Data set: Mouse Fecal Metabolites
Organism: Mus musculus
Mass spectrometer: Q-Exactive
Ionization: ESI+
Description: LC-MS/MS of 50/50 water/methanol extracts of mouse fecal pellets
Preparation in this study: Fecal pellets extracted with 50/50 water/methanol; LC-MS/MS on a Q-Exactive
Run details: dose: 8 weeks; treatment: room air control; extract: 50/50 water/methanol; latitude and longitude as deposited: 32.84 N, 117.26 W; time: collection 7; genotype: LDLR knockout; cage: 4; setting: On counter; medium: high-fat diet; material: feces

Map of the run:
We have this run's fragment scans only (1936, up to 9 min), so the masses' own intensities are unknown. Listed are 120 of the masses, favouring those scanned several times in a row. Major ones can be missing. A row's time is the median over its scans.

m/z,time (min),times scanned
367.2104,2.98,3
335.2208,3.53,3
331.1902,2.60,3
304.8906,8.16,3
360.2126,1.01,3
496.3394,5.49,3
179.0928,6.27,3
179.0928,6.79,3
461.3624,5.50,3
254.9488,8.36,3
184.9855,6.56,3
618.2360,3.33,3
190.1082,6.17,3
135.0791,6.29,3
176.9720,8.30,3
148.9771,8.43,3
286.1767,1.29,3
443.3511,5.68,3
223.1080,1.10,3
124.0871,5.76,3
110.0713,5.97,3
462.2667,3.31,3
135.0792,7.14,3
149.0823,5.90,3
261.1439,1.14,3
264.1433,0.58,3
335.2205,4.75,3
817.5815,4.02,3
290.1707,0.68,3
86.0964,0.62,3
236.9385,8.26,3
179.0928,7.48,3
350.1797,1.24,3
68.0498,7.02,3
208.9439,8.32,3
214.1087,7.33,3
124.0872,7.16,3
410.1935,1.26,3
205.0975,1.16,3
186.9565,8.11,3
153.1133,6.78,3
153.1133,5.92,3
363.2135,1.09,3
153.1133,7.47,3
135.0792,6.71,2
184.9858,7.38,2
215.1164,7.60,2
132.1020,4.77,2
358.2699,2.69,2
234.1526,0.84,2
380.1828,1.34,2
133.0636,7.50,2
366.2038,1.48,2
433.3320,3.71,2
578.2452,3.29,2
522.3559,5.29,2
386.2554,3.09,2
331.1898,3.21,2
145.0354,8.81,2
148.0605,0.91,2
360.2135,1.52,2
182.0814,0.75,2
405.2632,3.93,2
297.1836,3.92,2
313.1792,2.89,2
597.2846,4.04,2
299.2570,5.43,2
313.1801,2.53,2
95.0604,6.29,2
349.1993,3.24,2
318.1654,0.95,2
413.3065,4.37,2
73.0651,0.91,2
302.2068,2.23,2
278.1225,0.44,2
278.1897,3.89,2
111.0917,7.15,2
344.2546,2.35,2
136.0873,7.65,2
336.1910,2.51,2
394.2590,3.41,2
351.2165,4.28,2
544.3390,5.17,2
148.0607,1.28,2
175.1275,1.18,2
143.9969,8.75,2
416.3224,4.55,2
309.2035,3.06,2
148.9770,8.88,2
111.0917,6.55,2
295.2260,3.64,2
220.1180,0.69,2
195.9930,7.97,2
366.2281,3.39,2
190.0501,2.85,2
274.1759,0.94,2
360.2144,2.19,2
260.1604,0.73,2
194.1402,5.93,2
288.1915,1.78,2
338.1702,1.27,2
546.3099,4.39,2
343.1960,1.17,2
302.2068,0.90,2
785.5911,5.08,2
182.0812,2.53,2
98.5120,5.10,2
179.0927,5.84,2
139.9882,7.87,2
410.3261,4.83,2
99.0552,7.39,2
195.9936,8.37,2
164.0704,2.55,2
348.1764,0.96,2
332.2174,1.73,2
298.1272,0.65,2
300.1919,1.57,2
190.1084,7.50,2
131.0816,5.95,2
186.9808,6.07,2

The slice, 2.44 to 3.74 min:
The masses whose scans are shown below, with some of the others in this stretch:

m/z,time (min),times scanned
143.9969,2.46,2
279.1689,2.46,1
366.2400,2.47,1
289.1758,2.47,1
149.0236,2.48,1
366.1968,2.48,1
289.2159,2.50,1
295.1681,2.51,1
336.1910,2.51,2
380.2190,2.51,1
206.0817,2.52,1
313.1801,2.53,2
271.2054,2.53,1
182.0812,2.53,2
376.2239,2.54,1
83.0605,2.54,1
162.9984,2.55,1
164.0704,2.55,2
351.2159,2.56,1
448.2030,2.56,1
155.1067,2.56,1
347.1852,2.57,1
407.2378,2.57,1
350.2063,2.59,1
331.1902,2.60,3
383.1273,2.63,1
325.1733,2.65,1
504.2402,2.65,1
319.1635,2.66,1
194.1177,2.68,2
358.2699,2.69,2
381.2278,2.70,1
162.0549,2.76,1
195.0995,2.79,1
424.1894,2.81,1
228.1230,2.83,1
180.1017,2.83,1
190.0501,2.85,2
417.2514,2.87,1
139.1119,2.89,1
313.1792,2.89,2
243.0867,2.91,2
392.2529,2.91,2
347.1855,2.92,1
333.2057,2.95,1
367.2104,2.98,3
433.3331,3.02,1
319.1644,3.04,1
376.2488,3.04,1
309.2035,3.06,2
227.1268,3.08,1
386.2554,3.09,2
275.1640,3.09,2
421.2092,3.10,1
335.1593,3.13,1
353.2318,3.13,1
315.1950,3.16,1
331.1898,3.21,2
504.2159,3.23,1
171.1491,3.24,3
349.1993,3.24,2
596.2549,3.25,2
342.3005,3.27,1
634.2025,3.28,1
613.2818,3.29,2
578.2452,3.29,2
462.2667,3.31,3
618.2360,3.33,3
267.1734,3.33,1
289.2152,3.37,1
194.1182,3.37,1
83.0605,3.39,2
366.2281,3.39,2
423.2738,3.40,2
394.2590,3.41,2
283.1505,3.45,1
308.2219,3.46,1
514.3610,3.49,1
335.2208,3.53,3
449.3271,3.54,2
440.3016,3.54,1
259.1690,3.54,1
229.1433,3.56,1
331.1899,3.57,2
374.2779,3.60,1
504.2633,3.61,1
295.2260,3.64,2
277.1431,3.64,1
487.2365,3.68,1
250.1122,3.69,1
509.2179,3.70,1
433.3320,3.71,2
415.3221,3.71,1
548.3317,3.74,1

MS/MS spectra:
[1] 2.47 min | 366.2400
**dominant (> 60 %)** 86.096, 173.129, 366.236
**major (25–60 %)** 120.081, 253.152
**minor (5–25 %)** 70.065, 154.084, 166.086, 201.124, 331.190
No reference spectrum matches. Formula: undetermined. Fragments with one fitting formula: 120.081 C8H10N+, 86.096 C5H12N+, 70.065 C4H8N+. Commonly read as 120.081 (phenylalanine immonium), 86.096 (leucine or isoleucine immonium), though other structures fit.

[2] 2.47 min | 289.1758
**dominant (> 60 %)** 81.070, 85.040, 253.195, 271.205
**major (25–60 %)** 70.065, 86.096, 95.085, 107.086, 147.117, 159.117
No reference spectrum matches. Formula: undetermined. Losses from the precursor: C8H13NO5 to 86.096. Fragments with one fitting formula: 147.117 C11H15+, 107.086 C8H11+, 95.085 C7H11+, 86.096 C5H12N+, 85.040 C3H5N2O+, 81.070 C6H9+, 70.065 C4H8N+. Commonly read as 86.096 (leucine or isoleucine immonium), 70.065 (proline immonium), though other structures fit.

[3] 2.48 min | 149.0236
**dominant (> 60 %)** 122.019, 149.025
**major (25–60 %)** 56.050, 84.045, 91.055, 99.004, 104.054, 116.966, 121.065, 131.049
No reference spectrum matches. Formula: undetermined. Fragments with one fitting formula: 84.045 C4H6NO+. Commonly read as 84.045 (glutamate or glutamine fragment), though other structures fit.

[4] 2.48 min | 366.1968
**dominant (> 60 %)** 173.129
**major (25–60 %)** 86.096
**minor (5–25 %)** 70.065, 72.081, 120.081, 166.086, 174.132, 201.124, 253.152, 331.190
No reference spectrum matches. Formula: undetermined. Fragments with one fitting formula: 120.081 C8H10N+, 86.096 C5H12N+, 72.081 C4H10N+, 70.065 C4H8N+. Commonly read as 120.081 (phenylalanine immonium), 86.096 (leucine or isoleucine immonium), though other structures fit.

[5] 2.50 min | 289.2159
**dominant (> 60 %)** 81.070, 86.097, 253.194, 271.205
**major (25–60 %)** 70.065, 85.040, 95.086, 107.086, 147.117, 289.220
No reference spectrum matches. Formula: undetermined. Losses from the precursor: H2O to 271.205, 2 H2O to 253.194. Fragments with one fitting formula: 147.117 C11H15+, 107.086 C8H11+, 95.086 C7H11+, 86.097 C5H12N+, 85.040 C3H5N2O+, 81.070 C6H9+, 70.065 C4H8N+. Commonly read as 86.097 (leucine or isoleucine immonium), 70.065 (proline immonium), though other structures fit.

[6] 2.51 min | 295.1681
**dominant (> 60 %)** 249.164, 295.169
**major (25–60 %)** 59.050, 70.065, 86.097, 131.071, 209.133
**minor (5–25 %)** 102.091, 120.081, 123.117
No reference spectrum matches. Formula candidates: C12H27N2O4S+ 0.26. Losses from the precursor: CH2O2 to 249.164. Fragments with one fitting formula: 123.117 C9H15+, 120.081 C8H10N+, 86.097 C5H12N+, 70.065 C4H8N+, 59.050 C3H7O+. Commonly read as 120.081 (phenylalanine immonium), 86.097 (leucine or isoleucine immonium), 70.065 (proline immonium), though other structures fit.

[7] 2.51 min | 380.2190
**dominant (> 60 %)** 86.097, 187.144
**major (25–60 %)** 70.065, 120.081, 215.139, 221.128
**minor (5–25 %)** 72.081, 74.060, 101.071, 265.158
Tentatively Thr-Ile-Phe, CCC(C)C(NC(=O)C(N)C(C)O)C(=O)NC(Cc1ccccc1)C(=O)O or a related isomer (C19H29N3O5, [M+H]+).
Peak assignments: 265.158 C17H19N3+•; 221.128 C12H17N2O2+ (C7H13NO3 lost); 215.139 C10H19N2O3+ (C9H11NO2 lost); 187.144 C9H19N2O2+ (C10H11NO3 lost); 120.081 C8H10N+; 101.071 C4H9N2O+; 86.097 C5H12N+; 74.060 C3H8NO+; 72.081 C4H10N+; 70.065 C4H8N+

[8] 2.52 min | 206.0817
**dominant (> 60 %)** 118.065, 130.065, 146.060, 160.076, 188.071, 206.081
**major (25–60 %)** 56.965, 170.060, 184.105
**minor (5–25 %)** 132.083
Likely Indolelactic acid, O=C(O)C(O)Cc1c[nH]c2ccccc12 (C11H11NO3, [M+H]+).
Candidates for C11H11NO3 [M+H]+, with the chance of each: Indolelactic acid, O=C(O)C(O)Cc1c[nH]c2ccccc12, p=0.89; something else, p=0.11
Peak assignments: 206.081 C11H12NO3+ (precursor); 188.071 C11H10NO2+ (H2O lost); 170.060 C11H8NO+ (2 H2O lost); 160.076 C10H10NO+ (CH2O2 lost); 146.060 C9H8NO+ (C2H4O2 lost); 130.065 C9H8N+ indolylmethyl (quinolinium); 118.065 C8H8N+ (*c1c[nH]c2ccccc12)

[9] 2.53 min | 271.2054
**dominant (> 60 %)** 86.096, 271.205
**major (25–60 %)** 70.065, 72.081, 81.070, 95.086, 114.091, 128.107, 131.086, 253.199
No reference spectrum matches. Formula: undetermined. Fragments with one fitting formula: 131.086 C10H11+, 95.086 C7H11+, 81.070 C6H9+, 70.065 C4H8N+. Commonly read as 70.065 (proline immonium), though other structures fit.

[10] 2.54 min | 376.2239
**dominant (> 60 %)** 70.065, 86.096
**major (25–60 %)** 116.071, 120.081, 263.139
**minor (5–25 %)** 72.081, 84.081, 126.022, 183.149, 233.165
Ion C20H30N3O4+, likely [M+H]+ of C20H29N3O4; structure open.
Peak assignments: 263.139 C14H19N2O3+ (C6H11NO lost); 233.165 C14H21N2O+ (C6H9NO3 lost); 183.149 C10H19N2O+ (C10H11NO3 lost); 120.081 C8H10N+; 116.071 C5H10NO2+; 86.096 C5H12N+; 84.081 C5H10N+; 72.081 C4H10N+; 70.065 C4H8N+

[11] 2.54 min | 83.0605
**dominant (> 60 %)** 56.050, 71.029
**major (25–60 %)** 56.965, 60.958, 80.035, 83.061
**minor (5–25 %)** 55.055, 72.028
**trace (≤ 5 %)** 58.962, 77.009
Composition C4H7N2+; not identified further. A better scan would help confirm this. Much of the strong signal is not assigned to this ion.

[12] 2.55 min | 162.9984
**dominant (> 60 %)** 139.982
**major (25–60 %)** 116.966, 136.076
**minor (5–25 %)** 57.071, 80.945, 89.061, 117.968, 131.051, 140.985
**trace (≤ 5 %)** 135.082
Likely inorganic or metal-containing ion.

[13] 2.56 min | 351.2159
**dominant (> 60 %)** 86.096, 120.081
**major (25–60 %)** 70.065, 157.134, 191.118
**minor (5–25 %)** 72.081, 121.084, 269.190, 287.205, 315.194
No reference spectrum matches. Formula: undetermined. Losses from the precursor: 2 H2O to 315.194. Fragments with one fitting formula: 120.081 C8H10N+, 86.096 C5H12N+, 72.081 C4H10N+, 70.065 C4H8N+. Commonly read as 120.081 (phenylalanine immonium), 86.096 (leucine or isoleucine immonium), 70.065 (proline immonium), though other structures fit.

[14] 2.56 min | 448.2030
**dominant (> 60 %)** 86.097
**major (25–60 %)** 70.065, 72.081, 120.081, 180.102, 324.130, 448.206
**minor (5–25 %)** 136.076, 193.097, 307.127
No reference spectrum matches. Formula: undetermined. Fragments with one fitting formula: 120.081 C8H10N+, 86.097 C5H12N+, 72.081 C4H10N+, 70.065 C4H8N+. Commonly read as 120.081 (phenylalanine immonium), 86.097 (leucine or isoleucine immonium), 70.065 (proline immonium), though other structures fit.

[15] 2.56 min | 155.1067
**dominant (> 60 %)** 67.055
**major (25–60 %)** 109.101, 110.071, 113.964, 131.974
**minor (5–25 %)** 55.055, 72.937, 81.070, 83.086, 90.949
Ion C9H15O2+, likely [M+H]+ of C9H14O2; structure open.
Peak assignments: 109.101 C8H13+ (CH2O2 lost); 83.086 C6H11+ (C3H4O2 lost); 81.070 C6H9+ (C3H6O2 lost); 67.055 C5H7+ (C4H8O2 lost); 55.055 C4H7+ (C5H8O2 lost)

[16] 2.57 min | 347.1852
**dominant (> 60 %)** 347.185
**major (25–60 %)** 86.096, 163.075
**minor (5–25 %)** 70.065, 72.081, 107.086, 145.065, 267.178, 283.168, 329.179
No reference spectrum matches. Formula: undetermined. Losses from the precursor: CH2O2 + H2O to 283.168. Fragments with one fitting formula: 107.086 C8H11+, 86.096 C5H12N+, 72.081 C4H10N+, 70.065 C4H8N+. Commonly read as 86.096 (leucine or isoleucine immonium), 70.065 (proline immonium), though other structures fit.

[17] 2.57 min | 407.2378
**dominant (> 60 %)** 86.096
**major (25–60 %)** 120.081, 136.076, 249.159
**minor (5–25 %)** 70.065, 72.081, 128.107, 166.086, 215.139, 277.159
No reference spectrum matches. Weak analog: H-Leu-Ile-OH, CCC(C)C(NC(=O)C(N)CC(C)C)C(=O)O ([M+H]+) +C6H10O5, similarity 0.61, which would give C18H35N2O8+. Formula candidates: C18H35N2O8+ 0.18. Fragments with one fitting formula: 120.081 C8H10N+, 86.096 C5H12N+, 72.081 C4H10N+, 70.065 C4H8N+. Commonly read as 120.081 (phenylalanine immonium), 86.096 (leucine or isoleucine immonium), though other structures fit.

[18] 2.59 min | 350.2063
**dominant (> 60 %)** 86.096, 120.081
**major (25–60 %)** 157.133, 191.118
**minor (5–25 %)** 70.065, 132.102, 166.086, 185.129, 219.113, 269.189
Ion C18H28N3O4+, likely [M+H]+ of C18H27N3O4; structure open. Class: Polypeptides.
Candidates for C18H27N3O4 [M+H]+, with the chance of each: Ala-Ile-Phe, CCC(C)C(NC(=O)C(C)N)C(=O)NC(Cc1ccccc1)C(=O)O, p=0.08; Leu-Ala-Phe, CC(C)CC(N)C(=O)NC(C)C(=O)NC(Cc1ccccc1)C(=O)O, p=0.05; something else, p=0.87
Peak assignments: 269.189 C17H23N3+•; 219.113 C12H15N2O2+ (C6H13NO2 lost); 191.118 C11H15N2O+ (C7H13NO3 lost); 185.129 C9H17N2O2+ (C9H11NO2 lost); 166.086 C9H12NO2+ (C9H16N2O2 lost); 157.133 C8H17N2O+ (C10H11NO3 lost); 132.102 C6H14NO2+; 120.081 C8H10N+; 86.096 C5H12N+; 70.065 C4H8N+

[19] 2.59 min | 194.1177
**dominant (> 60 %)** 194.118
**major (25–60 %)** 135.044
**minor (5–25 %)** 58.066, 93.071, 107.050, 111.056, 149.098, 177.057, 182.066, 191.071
Ion C11H16NO2+, likely [M+H]+ of C11H15NO2; structure open.
Peak assignments: 194.118 C11H16NO2+ (precursor); 135.044 C8H7O2+ (C3H9N lost); 93.071 C7H9+ (C4H7NO2 lost); 58.066 C3H8N+ (C8H8O2 lost)

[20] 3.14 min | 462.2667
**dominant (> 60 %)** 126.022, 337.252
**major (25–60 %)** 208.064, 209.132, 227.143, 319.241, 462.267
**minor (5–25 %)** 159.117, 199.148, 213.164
Ion formula probably C26H40NO4S+.
Peak assignments: 462.267 C26H40NO4S+ (precursor); 337.252 C24H33O+ (C2H7NO3S lost); 319.241 C24H31+; 227.143 C16H19O+; 213.164 C16H21+; 209.132 C16H17+; 208.064 C7H14NO4S+; 199.148 C15H19+; 159.117 C12H15+; 126.022 C2H8NO3S+

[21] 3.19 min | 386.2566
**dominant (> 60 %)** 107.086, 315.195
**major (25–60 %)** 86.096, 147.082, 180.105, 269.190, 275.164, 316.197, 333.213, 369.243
Ion formula probably C20H36NO6+. A better scan would help confirm this.

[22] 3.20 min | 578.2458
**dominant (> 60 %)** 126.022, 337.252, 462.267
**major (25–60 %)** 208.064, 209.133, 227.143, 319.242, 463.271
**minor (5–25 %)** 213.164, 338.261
Tentatively 3-Sulfocholyltaurine, CC(CCC(=O)NCCS(=O)(=O)O)C1CCC2C3C(O)CC4CC(OS(=O)(=O)O)CCC4(C)C3CC(O)C12C or a related isomer (C26H45NO10S2, [M+H-H2O]+). Class: Steroids and steroid derivatives.
Candidates, with the chance of each: 3-Sulfocholyltaurine, CC(CCC(=O)NCCS(=O)(=O)O)C1CCC2C3C(O)CC4CC(OS(=O)(=O)O)CCC4(C)C3CC(O)C12C as [M+H-H2O]+, p=0.20; CC(CCC(=O)NCCS(=O)(=O)O)C1CCC2C3C(OS(=O)(=O)O)CC4CC(O)CCC4(C)C3CC(O)C12C as [M+H-H2O]+, p=0.07; CC(CCC(=O)NCCS(=O)(=O)O)C1CCC2C3C(O)C=C4CC(OS(=O)(=O)O)CCC4(C)C3CCC12C as [M+H]+, p=0.06; something else, p=0.67
Peak assignments: 462.267 C22H40NO9+ (C4H4S2 lost); 337.252 C24H33O+; 319.242 C24H31+; 227.143 C16H19O+; 213.164 C16H21+; 209.133 C16H17+; 208.064 C7H14NO4S+; 126.022 C2H8NO3S+

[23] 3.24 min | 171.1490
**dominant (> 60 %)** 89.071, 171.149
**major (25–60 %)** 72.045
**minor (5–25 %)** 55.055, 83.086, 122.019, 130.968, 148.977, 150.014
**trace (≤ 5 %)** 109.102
[M+H]+ of C9H18N2O; best candidate, uncertain: 3-Cyclohexyl-1,1-dimethylurea, CN(C)C(=O)NC1CCCCC1.
Candidates for C9H18N2O [M+H]+, with the chance of each: 3-Cyclohexyl-1,1-dimethylurea, CN(C)C(=O)NC1CCCCC1, p=0.62; something else, p=0.38
Peak assignments: 171.149 C9H19N2O+ (precursor); 109.102 C8H13+ (CH6N2O lost); 89.071 C3H9N2O+ (C6H10 lost); 83.086 C6H11+ (C3H8N2O lost); 72.045 C3H6NO+ (C6H13N lost); 55.055 C4H7+ (C5H12N2O lost)

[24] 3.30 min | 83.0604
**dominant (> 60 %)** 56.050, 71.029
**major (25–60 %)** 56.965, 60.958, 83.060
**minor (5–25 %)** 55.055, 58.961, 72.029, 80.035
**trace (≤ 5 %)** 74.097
Composition C4H7N2+; not identified further. A better scan would help confirm this. Much of the strong signal is not assigned to this ion.

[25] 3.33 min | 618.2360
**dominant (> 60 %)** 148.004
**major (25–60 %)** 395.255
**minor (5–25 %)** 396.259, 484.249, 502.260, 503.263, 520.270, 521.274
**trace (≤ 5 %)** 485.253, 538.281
Tentatively 3-Sulfocholyltaurine, CC(CCC(=O)NCCS(=O)(=O)O)C1CCC2C3C(O)CC4CC(OS(=O)(=O)O)CCC4(C)C3CC(O)C12C or a related isomer (C26H45NO10S2, [M+Na]+). Class: Steroids and steroid derivatives. A better scan would help confirm this.
Candidates for C26H45NO10S2 [M+Na]+, with the chance of each: 3-Sulfocholyltaurine, CC(CCC(=O)NCCS(=O)(=O)O)C1CCC2C3C(O)CC4CC(OS(=O)(=O)O)CCC4(C)C3CC(O)C12C, p=0.11; CC(CCC(=O)NCCS(=O)(=O)O)C1CCC2C3C(OS(=O)(=O)O)CC4CC(O)CCC4(C)C3CC(O)C12C, p=0.07; CC(CCC(=O)NCCS(=O)(=O)O)C1CCC2C3C(OS(=O)(=O)O)C(O)C4CC(O)CCC4(C)C3CCC12C, p=0.06; something else, p=0.76
Peak assignments: 538.281 C26H45NNaO7S+ (SO3 lost); 520.270 C26H43NNaO6S+ (H2O4S lost)

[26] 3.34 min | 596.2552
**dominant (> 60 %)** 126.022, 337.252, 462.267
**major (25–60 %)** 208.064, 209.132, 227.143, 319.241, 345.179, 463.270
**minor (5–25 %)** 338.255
Tentatively 3-Sulfocholyltaurine, CC(CCC(=O)NCCS(=O)(=O)O)C1CCC2C3C(O)CC4CC(OS(=O)(=O)O)CCC4(C)C3CC(O)C12C or a related isomer (C26H45NO10S2, [M+H]+). Class: Steroids and steroid derivatives.
Candidates for C26H45NO10S2 [M+H]+, with the chance of each: 3-Sulfocholyltaurine, CC(CCC(=O)NCCS(=O)(=O)O)C1CCC2C3C(O)CC4CC(OS(=O)(=O)O)CCC4(C)C3CC(O)C12C, p=0.40; CC(CCC(=O)NCCS(=O)(=O)O)C1CCC2C3C(OS(=O)(=O)O)CC4CC(O)CCC4(C)C3CC(O)C12C, p=0.13; CC(CCC(=O)NCCS(=O)(=O)O)C1CCC2C3C(OS(=O)(=O)O)C(O)C4CC(O)CCC4(C)C3CCC12C, p=0.06; something else, p=0.41
Peak assignments: 462.267 C22H40NO9+ (C4H6OS2 lost); 337.252 C24H33O+; 319.241 C24H31+; 227.143 C16H19O+; 209.132 C16H17+; 208.064 C7H14NO4S+; 126.022 C2H8NO3S+

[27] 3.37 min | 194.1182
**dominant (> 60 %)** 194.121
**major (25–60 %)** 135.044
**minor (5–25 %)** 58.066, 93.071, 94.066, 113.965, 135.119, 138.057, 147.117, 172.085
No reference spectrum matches. Formula candidates: C11H16NO2+ 0.45. Losses from the precursor: C3H9N to 135.044. Fragments with one fitting formula: 147.117 C11H15+, 94.066 C6H8N+, 93.071 C7H9+, 58.066 C3H8N+.

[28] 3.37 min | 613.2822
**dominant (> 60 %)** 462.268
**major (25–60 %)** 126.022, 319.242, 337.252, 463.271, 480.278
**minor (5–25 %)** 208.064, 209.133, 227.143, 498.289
Tentatively 3-Sulfocholyltaurine, CC(CCC(=O)NCCS(=O)(=O)O)C1CCC2C3C(O)CC4CC(OS(=O)(=O)O)CCC4(C)C3CC(O)C12C or a related isomer (C26H45NO10S2, [M+NH4]+). Class: Steroids and steroid derivatives.
Candidates for C26H45NO10S2 [M+NH4]+, with the chance of each: 3-Sulfocholyltaurine, CC(CCC(=O)NCCS(=O)(=O)O)C1CCC2C3C(O)CC4CC(OS(=O)(=O)O)CCC4(C)C3CC(O)C12C, p=0.28; CC(CCC(=O)NCCS(=O)(=O)O)C1CCC2C3C(OS(=O)(=O)O)CC4CC(O)CCC4(C)C3CC(O)C12C, p=0.14; CC(CCC(=O)NCCS(=O)(=O)O)C1CCC2C3C(O)CC4CC(O)CCC4(C)C3CC(OS(=O)(=O)O)C12C (in silico), p=0.03; something else, p=0.55
Peak assignments: 498.289 C23H48NO6S2+ (C3HNO4 lost); 227.143 C16H19O+; 208.064 C7H14NO4S+; 126.022 C2H8NO3S+

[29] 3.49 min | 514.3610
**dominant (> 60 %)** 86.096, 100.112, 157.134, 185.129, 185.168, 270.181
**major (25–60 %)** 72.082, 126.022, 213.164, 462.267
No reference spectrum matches. Formula: undetermined. Fragments with one fitting formula: 100.112 C6H14N+, 86.096 C5H12N+, 72.082 C4H10N+. Commonly read as 86.096 (leucine or isoleucine immonium), though other structures fit.

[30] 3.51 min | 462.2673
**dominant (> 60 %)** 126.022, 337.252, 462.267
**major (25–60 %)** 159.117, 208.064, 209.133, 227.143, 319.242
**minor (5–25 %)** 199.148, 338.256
Ion formula probably C26H40NO4S+.
Peak assignments: 462.267 C26H40NO4S+ (precursor); 337.252 C24H33O+ (C2H7NO3S lost); 319.242 C24H31+; 227.143 C16H19O+; 209.133 C16H17+; 208.064 C7H14NO4S+; 199.148 C15H19+; 159.117 C12H15+; 126.022 C2H8NO3S+

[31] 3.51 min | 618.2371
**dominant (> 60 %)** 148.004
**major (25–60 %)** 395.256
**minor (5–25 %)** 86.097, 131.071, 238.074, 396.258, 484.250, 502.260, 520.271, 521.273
Tentatively 3-Sulfocholyltaurine, CC(CCC(=O)NCCS(=O)(=O)O)C1CCC2C3C(O)CC4CC(OS(=O)(=O)O)CCC4(C)C3CC(O)C12C or a related isomer (C26H45NO10S2, [M+Na]+). Class: Steroids and steroid derivatives.
Candidates for C26H45NO10S2 [M+Na]+, with the chance of each: 3-Sulfocholyltaurine, CC(CCC(=O)NCCS(=O)(=O)O)C1CCC2C3C(O)CC4CC(OS(=O)(=O)O)CCC4(C)C3CC(O)C12C, p=0.14; CC(CCC(=O)NCCS(=O)(=O)O)C1CCC2C3C(OS(=O)(=O)O)CC4CC(O)CCC4(C)C3CC(O)C12C, p=0.09; CC(CCC(=O)NCCS(=O)(=O)O)C1CCC2C3C(OS(=O)(=O)O)C(O)C4CC(O)CCC4(C)C3CCC12C, p=0.07; something else, p=0.70
Peak assignments: 520.271 C26H43NNaO6S+ (H2O4S lost); 238.074 C8H16NO5S+; 131.071 C6H11O3+; 86.097 C5H12N+

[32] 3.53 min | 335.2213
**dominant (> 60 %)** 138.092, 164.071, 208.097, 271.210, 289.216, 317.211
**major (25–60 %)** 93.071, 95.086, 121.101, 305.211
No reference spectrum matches. Formula: undetermined. Losses from the precursor: H2O to 317.211, CH2O to 305.211, CH2O2 to 289.216. Fragments with one fitting formula: 121.101 C9H13+, 95.086 C7H11+, 93.071 C7H9+.

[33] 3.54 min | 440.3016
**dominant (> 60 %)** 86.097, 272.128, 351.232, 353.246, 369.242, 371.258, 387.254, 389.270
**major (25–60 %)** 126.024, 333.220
Composition C24H42NO6+; not identified further.

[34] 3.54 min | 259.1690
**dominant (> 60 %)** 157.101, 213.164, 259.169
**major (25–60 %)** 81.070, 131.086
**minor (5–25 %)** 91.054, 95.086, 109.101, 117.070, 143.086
Composition C17H23O2+; not identified further.
Peak assignments: 259.169 C17H23O2+ (precursor); 213.164 C16H21+ (CH2O2 lost); 157.101 C12H13+ (C5H10O2 lost); 143.086 C11H11+ (C6H12O2 lost); 131.086 C10H11+ (C7H12O2 lost); 117.070 C9H9+ (C8H14O2 lost); 109.101 C8H13+ (C9H10O2 lost); 95.086 C7H11+ (C10H12O2 lost); 91.054 C7H7+ (C10H16O2 lost); 81.070 C6H9+ (C11H14O2 lost)

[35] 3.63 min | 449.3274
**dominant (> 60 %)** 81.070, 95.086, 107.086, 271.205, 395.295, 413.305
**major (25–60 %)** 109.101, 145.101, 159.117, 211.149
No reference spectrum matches. Formula: undetermined. Losses from the precursor: 2 H2O to 413.305, 3 H2O to 395.295. Fragments with one fitting formula: 159.117 C12H15+, 145.101 C11H13+, 109.101 C8H13+, 107.086 C8H11+, 95.086 C7H11+, 81.070 C6H9+.

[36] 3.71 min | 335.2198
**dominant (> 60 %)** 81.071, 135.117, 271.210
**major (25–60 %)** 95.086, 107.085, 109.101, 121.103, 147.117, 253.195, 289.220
Ion C20H31O4+, likely [M+H]+ of C20H30O4; structure open.
Candidates for C20H30O4 [M+H]+, with the chance of each: C=CC1(C)CC(O)C2(CCC3C(C)(C(=O)O)CCCC3(C)C2=O)C1, p=0.24; CC1(C(=O)O)CCCC2(C)C3CCC4CC3(CCC12)CC4C(=O)O, p=0.09; Agathic acid, C=C1CCC2C(C)(C(=O)O)CCCC2(C)C1CCC(C)=CC(=O)O, p=0.07; something else, p=0.60
Peak assignments: 253.195 C19H25+; 147.117 C11H15+ (C9H16O4 lost); 135.117 C10H15+; 109.101 C8H13+; 107.085 C8H11+; 95.086 C7H11+; 81.071 C6H9+

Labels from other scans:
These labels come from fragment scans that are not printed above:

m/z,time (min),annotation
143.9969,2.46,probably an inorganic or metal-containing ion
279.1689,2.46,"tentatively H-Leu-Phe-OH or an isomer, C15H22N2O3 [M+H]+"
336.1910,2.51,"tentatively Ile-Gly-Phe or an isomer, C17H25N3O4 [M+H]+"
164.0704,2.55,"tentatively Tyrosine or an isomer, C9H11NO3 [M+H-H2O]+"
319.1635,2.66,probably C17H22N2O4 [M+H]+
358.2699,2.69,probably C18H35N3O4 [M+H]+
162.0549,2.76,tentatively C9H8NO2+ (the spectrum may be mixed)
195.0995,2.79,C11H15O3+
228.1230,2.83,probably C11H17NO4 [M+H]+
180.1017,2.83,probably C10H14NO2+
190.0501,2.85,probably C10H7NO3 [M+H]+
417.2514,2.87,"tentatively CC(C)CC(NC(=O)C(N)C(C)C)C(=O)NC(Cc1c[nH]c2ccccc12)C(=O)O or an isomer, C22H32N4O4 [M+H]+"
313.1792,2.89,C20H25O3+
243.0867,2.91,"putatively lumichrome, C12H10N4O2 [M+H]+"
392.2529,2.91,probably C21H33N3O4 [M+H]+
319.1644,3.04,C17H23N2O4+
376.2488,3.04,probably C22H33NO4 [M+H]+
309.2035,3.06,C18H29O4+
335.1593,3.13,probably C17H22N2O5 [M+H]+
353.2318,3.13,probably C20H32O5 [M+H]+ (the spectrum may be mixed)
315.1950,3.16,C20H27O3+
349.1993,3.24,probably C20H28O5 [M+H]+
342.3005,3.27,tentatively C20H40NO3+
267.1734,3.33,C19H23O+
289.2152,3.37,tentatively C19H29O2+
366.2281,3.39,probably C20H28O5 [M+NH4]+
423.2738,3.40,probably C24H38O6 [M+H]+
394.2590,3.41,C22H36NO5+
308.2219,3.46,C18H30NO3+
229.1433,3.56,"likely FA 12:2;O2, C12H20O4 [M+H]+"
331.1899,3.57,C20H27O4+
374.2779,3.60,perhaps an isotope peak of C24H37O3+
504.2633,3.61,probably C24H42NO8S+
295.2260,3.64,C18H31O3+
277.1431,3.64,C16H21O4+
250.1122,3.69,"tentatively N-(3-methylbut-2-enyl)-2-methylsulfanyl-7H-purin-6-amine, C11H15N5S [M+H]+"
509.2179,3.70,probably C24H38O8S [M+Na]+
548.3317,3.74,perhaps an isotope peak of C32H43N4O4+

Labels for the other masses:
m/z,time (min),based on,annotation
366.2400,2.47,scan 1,no label
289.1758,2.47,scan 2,no label
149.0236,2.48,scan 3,no label
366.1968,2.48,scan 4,no label
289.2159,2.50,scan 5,no label
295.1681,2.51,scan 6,no label
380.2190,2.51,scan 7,"tentatively Thr-Ile-Phe or an isomer, C19H29N3O5 [M+H]+"
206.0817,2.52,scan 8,"likely Indolelactic acid, C11H11NO3 [M+H]+"
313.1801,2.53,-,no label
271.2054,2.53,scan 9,no label
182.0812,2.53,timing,probably [M+H]+ of the molecule that gives 164.0704 (tentatively Tyrosine or an isomer)
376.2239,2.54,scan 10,probably C20H29N3O4 [M+H]+
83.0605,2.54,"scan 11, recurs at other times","probably C4H7N2+ (the spectrum may be mixed) (perhaps background, or a peak's tail)"
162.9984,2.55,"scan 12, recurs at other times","probably an inorganic or metal-containing ion (perhaps background, or a peak's tail)"
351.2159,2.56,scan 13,no label
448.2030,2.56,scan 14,no label
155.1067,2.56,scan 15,probably C9H14O2 [M+H]+
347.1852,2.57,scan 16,no label
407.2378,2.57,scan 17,no label
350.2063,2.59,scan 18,probably C18H27N3O4 [M+H]+
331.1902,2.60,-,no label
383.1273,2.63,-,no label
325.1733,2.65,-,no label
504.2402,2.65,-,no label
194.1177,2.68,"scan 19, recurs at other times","probably C11H15NO2 [M+H]+ (perhaps background, or a peak's tail)"
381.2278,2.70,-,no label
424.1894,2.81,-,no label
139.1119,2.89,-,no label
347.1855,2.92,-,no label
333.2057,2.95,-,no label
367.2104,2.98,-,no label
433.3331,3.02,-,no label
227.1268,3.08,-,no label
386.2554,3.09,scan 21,tentatively C20H36NO6+
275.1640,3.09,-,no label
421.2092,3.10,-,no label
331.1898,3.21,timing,probably [M+H-H2O]+ of the molecule that gives 349.1993 (C20H28O5)
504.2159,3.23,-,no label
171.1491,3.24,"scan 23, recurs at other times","tentatively 3-Cyclohexyl-1,1-dimethylurea, C9H18N2O [M+H]+ (perhaps background, or a peak's tail)"
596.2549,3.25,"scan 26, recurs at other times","tentatively 3-Sulfocholyltaurine or an isomer, C26H45NO10S2 [M+H]+ (perhaps background, or a peak's tail)"
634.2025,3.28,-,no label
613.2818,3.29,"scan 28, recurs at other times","tentatively 3-Sulfocholyltaurine or an isomer, C26H45NO10S2 [M+NH4]+ (perhaps background, or a peak's tail)"
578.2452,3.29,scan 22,"tentatively 3-Sulfocholyltaurine or an isomer, C26H45NO10S2 [M+H-H2O]+"
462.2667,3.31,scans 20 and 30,tentatively C26H40NO4S+
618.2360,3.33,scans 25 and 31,"tentatively 3-Sulfocholyltaurine or an isomer, C26H45NO10S2 [M+Na]+"
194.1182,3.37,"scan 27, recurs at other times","no label (perhaps background, or a peak's tail)"
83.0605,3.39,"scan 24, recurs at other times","probably C4H7N2+ (the spectrum may be mixed) (perhaps background, or a peak's tail)"
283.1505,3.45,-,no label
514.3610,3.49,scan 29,no label
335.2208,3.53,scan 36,probably C20H30O4 [M+H]+
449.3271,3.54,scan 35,no label
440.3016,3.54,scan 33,probably C24H42NO6+
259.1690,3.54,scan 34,C17H23O2+
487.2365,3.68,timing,probably [M+H]+ of the molecule that gives 509.2179 (C24H38O8S)
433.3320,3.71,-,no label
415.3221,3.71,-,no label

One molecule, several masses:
- At 2.55 min, 2 masses probably come from one molecule, tentatively Tyrosine or an isomer (C9H11NO3): 164.0704 [M+H-H2O]+ and 182.0812 [M+H]+.
- At 3.24 min, 2 masses probably come from one molecule, C20H28O5: 349.1993 [M+H]+ and 331.1898 [M+H-H2O]+.
- At 3.70 min, 2 masses probably come from one molecule, C24H38O8S: 509.2179 [M+Na]+ and 487.2365 [M+H]+.